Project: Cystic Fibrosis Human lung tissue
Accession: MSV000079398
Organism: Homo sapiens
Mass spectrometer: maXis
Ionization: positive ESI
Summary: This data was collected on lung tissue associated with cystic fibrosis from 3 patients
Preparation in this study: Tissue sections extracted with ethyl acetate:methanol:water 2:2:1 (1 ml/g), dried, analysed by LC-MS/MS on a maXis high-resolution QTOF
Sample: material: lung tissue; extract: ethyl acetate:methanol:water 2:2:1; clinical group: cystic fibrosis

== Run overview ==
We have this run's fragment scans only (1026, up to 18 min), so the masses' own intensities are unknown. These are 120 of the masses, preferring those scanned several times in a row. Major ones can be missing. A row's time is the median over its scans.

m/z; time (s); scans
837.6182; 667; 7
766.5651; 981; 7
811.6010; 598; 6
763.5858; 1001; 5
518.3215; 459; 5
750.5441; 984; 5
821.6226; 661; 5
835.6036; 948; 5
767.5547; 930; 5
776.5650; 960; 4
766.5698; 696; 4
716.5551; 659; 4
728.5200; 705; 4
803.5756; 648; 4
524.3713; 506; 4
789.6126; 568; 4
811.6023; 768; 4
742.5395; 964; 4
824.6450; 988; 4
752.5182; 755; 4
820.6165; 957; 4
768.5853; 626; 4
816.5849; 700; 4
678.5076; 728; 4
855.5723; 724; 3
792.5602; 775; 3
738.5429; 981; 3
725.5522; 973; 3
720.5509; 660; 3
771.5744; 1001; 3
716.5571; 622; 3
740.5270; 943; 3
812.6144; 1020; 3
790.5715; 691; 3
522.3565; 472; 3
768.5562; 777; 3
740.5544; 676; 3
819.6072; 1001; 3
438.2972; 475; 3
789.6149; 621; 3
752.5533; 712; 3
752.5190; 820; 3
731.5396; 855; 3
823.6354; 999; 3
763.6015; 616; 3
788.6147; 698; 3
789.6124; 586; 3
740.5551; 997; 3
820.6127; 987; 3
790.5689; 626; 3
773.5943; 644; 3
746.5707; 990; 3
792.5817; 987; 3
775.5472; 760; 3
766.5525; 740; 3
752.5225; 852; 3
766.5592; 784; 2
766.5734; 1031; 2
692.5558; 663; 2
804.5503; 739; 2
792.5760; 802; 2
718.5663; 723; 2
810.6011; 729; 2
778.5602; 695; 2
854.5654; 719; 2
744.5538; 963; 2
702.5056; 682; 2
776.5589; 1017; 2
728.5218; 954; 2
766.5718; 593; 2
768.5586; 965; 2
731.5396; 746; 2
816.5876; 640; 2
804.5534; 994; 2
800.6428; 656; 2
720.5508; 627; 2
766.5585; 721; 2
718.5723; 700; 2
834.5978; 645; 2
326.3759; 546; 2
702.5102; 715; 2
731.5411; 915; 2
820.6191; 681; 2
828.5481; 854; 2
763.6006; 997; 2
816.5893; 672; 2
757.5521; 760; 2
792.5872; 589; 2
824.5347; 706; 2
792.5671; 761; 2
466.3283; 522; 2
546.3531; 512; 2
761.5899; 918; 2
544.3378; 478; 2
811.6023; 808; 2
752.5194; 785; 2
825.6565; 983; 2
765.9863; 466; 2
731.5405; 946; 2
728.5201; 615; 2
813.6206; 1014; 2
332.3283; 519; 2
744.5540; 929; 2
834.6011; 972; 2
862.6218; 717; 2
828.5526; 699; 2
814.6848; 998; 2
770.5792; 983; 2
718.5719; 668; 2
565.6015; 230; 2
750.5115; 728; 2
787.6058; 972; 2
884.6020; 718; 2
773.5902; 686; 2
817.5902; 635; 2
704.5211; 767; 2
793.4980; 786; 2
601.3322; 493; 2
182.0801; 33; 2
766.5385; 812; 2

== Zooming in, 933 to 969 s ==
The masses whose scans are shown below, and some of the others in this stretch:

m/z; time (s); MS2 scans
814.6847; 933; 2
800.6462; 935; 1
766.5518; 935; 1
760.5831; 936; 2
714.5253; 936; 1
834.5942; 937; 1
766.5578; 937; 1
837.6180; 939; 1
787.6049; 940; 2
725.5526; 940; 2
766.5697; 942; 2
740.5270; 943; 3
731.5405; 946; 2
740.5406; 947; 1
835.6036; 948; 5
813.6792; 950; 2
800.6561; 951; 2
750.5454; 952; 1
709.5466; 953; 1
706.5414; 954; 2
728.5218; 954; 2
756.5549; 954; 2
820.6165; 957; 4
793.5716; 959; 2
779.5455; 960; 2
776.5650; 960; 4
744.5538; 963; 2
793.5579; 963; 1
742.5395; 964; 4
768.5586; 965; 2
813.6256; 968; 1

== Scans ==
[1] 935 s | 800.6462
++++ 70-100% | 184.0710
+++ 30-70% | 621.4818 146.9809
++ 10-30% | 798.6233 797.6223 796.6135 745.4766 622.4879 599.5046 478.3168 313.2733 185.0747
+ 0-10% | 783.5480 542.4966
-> [M+H]+ of PC O-38:2, C46H90NO7P. (p = 0.92).
Annotated peaks: m/z 621.4818 C34H70O7P+ | m/z 313.2733 C19H37O3+

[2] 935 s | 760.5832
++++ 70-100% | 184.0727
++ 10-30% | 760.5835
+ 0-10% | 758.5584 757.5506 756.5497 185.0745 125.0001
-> [M+H]+ of PC 34:1, C42H82NO8P (rule-based lipid annotation).

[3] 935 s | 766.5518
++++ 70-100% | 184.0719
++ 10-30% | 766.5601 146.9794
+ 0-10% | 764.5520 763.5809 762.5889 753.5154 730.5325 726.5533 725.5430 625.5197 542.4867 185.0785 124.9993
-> Ion C40H81NO10P+, likely [M+H]+ of C40H80NO10P; structure open. (p = 0.83). Class: Glycerophospholipids. This scan alone may not settle the call.
Annotated peaks: m/z 766.5601 precursor | m/z 730.5325 C40H77NO8P+ loss of 2 H2O | m/z 625.5197 C34H74O7P+

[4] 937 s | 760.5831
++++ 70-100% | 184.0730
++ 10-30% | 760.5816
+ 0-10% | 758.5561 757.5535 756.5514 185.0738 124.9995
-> Level 3: PC 34:1 | C42H82NO8P | [M+H]+.

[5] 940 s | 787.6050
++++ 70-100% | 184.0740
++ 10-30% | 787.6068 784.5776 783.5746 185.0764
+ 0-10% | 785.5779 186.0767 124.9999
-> Ion formula probably C44H85NO8P+. (p = 0.87) Class: Glycerophospholipids. What was isolated is the M+1 isotope of that ion.

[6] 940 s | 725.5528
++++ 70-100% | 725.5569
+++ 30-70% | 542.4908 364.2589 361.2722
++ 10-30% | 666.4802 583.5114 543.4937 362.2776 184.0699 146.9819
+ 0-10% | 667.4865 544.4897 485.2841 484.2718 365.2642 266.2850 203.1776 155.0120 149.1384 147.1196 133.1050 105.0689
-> Mass differences fit C3H9N to 666.4802. No confident formula. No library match.

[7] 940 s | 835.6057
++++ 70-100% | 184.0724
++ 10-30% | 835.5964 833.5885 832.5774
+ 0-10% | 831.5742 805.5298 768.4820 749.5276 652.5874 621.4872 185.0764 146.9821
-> Probably PC 40:6, C48H84NO8P, as [M+H]+. What was isolated is the M+1 isotope of that ion. (p = 0.70)

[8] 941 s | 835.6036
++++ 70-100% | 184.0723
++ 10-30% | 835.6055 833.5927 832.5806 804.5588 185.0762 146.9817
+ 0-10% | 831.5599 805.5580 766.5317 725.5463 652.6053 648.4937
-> Probably PC 40:6, C48H84NO8P, as [M+H]+. What was isolated is the M+1 isotope of that ion. (p = 0.83)

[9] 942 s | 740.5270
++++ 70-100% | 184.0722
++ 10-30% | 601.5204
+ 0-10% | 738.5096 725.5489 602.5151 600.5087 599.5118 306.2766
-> Ion formula probably C41H75NO8P+. (p = 0.85). Class: Glycerophospholipids. This scan alone may not settle the call.
Annotated peaks: m/z 602.5151 C38H68NO4+ | m/z 601.5204 C39H69O4+ | m/z 600.5087 C35H71NO4P+ | m/z 306.2766 C20H36NO+

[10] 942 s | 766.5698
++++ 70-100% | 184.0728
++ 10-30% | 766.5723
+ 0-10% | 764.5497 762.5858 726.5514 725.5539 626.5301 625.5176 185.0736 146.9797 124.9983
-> Composition C44H81NO7P+; not identified further. (p = 0.98). Class: Glycerophospholipids.
Annotated peaks: m/z 766.5723 precursor | m/z 725.5539 C42H78O7P+ loss of C2H3N

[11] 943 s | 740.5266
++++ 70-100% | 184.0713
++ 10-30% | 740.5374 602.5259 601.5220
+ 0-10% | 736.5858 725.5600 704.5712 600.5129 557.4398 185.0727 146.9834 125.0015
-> Probably PE 36:4, C41H74NO8P, as [M+H]+. (p = 0.87).
Annotated peaks: m/z 601.5220 C39H69O4+ | m/z 600.5129 C35H71NO4P+

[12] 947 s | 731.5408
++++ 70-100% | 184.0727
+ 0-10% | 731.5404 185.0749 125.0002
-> Ion formula probably C40H77NO8P+. (p = 0.90) Class: Glycerophospholipids. What was isolated is the M+1 isotope of that ion.

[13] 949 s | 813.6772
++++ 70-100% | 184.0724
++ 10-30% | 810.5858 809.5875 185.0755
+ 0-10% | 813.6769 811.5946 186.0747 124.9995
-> Ion C47H94N2O6P+, likely [M+H]+ of C47H93N2O6P; structure open. (p = 0.92) Class: Sphingolipids.

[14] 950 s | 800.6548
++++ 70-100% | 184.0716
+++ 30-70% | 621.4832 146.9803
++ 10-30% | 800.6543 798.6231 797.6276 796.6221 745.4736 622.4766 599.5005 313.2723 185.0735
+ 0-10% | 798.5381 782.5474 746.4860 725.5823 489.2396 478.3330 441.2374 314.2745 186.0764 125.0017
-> [M+H]+ of PC O-38:2, C46H90NO7P. (p = 0.92).
Annotated peaks: m/z 800.6543 precursor | m/z 725.5823 C43H82O6P+ loss of C3H9NO | m/z 622.4766 C33H69NO7P+ | m/z 621.4832 C34H70O7P+ | m/z 478.3330 C24H49NO6P+ | m/z 313.2723 C19H37O3+

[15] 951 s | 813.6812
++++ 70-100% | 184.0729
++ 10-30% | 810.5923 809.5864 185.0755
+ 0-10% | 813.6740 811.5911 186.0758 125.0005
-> Ion C47H94N2O6P+, likely [M+H]+ of C47H93N2O6P; structure open. (p = 0.94) Class: Sphingolipids.

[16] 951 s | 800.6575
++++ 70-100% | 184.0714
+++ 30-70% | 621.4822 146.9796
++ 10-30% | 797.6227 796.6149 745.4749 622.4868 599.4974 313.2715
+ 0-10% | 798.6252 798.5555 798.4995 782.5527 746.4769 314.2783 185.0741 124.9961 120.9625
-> Probably PC O-38:2, C46H90NO7P, as [M+H]+. This scan alone may not settle the call. (p = 0.86).
Annotated peaks: m/z 621.4822 C34H70O7P+ | m/z 313.2715 C19H37O3+

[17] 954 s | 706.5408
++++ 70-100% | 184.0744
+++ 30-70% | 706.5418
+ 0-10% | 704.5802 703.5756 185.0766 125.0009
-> Ion C38H77NO8P+, likely [M+H]+ of C38H76NO8P; structure open. (p = 1.00) Class: Glycerophospholipids.

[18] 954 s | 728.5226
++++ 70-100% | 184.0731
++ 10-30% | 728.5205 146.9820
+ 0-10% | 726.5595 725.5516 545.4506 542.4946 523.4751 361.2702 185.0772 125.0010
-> Composition C38H76NNaO8P+; not identified further. (p = 0.97). Class: Glycerophospholipids. Another ion of the same compound would help confirm this.
Annotated peaks: m/z 728.5205 precursor | m/z 523.4751 C33H63O4+

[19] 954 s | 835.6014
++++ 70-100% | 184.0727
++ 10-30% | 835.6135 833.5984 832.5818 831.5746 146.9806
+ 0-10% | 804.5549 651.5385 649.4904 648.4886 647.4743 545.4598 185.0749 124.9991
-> Probably PC 40:6, C48H84NO8P, as [M+H]+. What was isolated is the M+1 isotope of that ion. (p = 0.73)

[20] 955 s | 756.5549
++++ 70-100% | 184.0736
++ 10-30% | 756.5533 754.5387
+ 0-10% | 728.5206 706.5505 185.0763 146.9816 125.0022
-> [M+H]+ of PC 34:3, C42H78NO8P. (p = 0.97).
Annotated peaks: m/z 756.5533 precursor | m/z 728.5206 C40H75NO8P+ loss of C2H4

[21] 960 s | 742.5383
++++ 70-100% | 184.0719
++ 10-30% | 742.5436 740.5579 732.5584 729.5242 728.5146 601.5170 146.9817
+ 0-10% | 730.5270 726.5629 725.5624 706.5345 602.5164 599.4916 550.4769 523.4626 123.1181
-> Composition C41H77NO8P+; not identified further. (p = 0.94). Class: Glycerophospholipids.
Annotated peaks: m/z 742.5436 precursor | m/z 728.5146 C40H75NO8P+ loss of CH2 | m/z 602.5164 C38H68NO4+ | m/z 601.5170 C39H69O4+ | m/z 123.1181 C9H15+

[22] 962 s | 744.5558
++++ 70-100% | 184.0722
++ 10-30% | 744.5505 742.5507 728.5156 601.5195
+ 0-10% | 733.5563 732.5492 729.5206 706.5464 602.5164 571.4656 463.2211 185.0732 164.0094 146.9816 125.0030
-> Ion C41H79NO8P+, likely [M+H]+ of C41H78NO8P; structure open. (p = 0.94). Class: Glycerophospholipids.
Annotated peaks: m/z 744.5505 precursor | m/z 728.5156 C40H75NO8P+ loss of CH4 | m/z 602.5164 C38H68NO4+ | m/z 601.5195 C39H69O4+ | m/z 164.0094 C4H7NO4P+

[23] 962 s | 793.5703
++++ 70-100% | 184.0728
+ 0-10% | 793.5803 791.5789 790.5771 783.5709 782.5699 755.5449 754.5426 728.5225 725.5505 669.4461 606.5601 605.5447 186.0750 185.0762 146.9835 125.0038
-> Ion formula probably C42H83NO10P+. What was isolated is the M+1 isotope of that ion. (p = 0.71)

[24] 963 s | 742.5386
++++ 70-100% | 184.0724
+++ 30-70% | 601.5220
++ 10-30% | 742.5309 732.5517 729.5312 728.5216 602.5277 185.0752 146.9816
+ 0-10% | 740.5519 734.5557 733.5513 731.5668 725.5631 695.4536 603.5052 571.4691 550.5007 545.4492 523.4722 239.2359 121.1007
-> Ion formula probably C41H77NO8P+. (p = 0.59).
Annotated peaks: m/z 742.5309 precursor | m/z 728.5216 C40H75NO8P+ loss of CH2 | m/z 601.5220 C39H69O4+ | m/z 571.4691 C37H63O4+ | m/z 523.4722 C33H63O4+ | m/z 239.2359 C16H31O+ | m/z 121.1007 C9H13+

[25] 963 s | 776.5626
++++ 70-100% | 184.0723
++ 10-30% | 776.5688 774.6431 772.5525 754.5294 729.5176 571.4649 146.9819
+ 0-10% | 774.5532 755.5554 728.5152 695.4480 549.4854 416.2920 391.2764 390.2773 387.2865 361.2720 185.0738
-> Ion formula probably C45H79NO7P+. This scan alone may not settle the call. (p = 0.50).
Annotated peaks: m/z 729.5176 C44H74O6P+ loss of CH5NO | m/z 549.4854 C35H65O4+ | m/z 387.2865 C25H39O3+ | m/z 361.2720 C23H37O3+

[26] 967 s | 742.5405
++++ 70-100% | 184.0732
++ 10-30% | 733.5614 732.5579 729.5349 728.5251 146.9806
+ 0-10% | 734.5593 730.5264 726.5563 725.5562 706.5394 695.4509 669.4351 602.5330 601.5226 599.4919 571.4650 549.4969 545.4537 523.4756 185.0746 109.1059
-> Ion formula probably C41H77NO8P+. (p = 0.59).
Annotated peaks: m/z 728.5251 C40H75NO8P+ loss of CH2 | m/z 601.5226 C39H69O4+ | m/z 545.4537 C35H61O4+

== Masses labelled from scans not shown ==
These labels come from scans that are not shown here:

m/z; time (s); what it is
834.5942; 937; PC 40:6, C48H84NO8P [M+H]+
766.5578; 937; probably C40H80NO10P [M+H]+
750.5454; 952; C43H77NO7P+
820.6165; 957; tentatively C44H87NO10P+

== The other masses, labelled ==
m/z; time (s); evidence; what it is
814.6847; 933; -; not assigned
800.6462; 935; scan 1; PC O-38:2, C46H90NO7P [M+H]+
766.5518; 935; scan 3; probably C40H80NO10P [M+H]+
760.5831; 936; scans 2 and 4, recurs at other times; PC 34:1, C42H82NO8P [M+H]+ (perhaps background, or a peak's tail)
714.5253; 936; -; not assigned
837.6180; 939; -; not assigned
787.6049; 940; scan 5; perhaps an isotope peak of C44H85NO8P+
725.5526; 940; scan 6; not assigned
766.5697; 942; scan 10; C44H81NO7P+
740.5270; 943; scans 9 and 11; likely PE 36:4, C41H74NO8P [M+H]+
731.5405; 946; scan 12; perhaps an isotope peak of C40H77NO8P+
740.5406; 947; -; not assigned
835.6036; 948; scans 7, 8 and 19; perhaps an isotope peak of C48H85NO8P+
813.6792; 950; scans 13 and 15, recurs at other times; probably C47H93N2O6P [M+H]+ (perhaps background, or a peak's tail)
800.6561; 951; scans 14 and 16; PC O-38:2, C46H90NO7P [M+H]+
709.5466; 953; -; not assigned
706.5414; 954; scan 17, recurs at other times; probably C38H76NO8P [M+H]+ (perhaps background, or a peak's tail)
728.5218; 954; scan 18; probably C38H76NNaO8P+
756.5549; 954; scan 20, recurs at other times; PC 34:3, C42H78NO8P [M+H]+ (perhaps background, or a peak's tail)
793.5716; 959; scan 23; perhaps an isotope peak of C42H83NO10P+
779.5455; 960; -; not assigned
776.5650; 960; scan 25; tentatively C45H79NO7P+
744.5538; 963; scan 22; probably C41H78NO8P [M+H]+
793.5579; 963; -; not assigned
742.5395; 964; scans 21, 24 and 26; C41H77NO8P+
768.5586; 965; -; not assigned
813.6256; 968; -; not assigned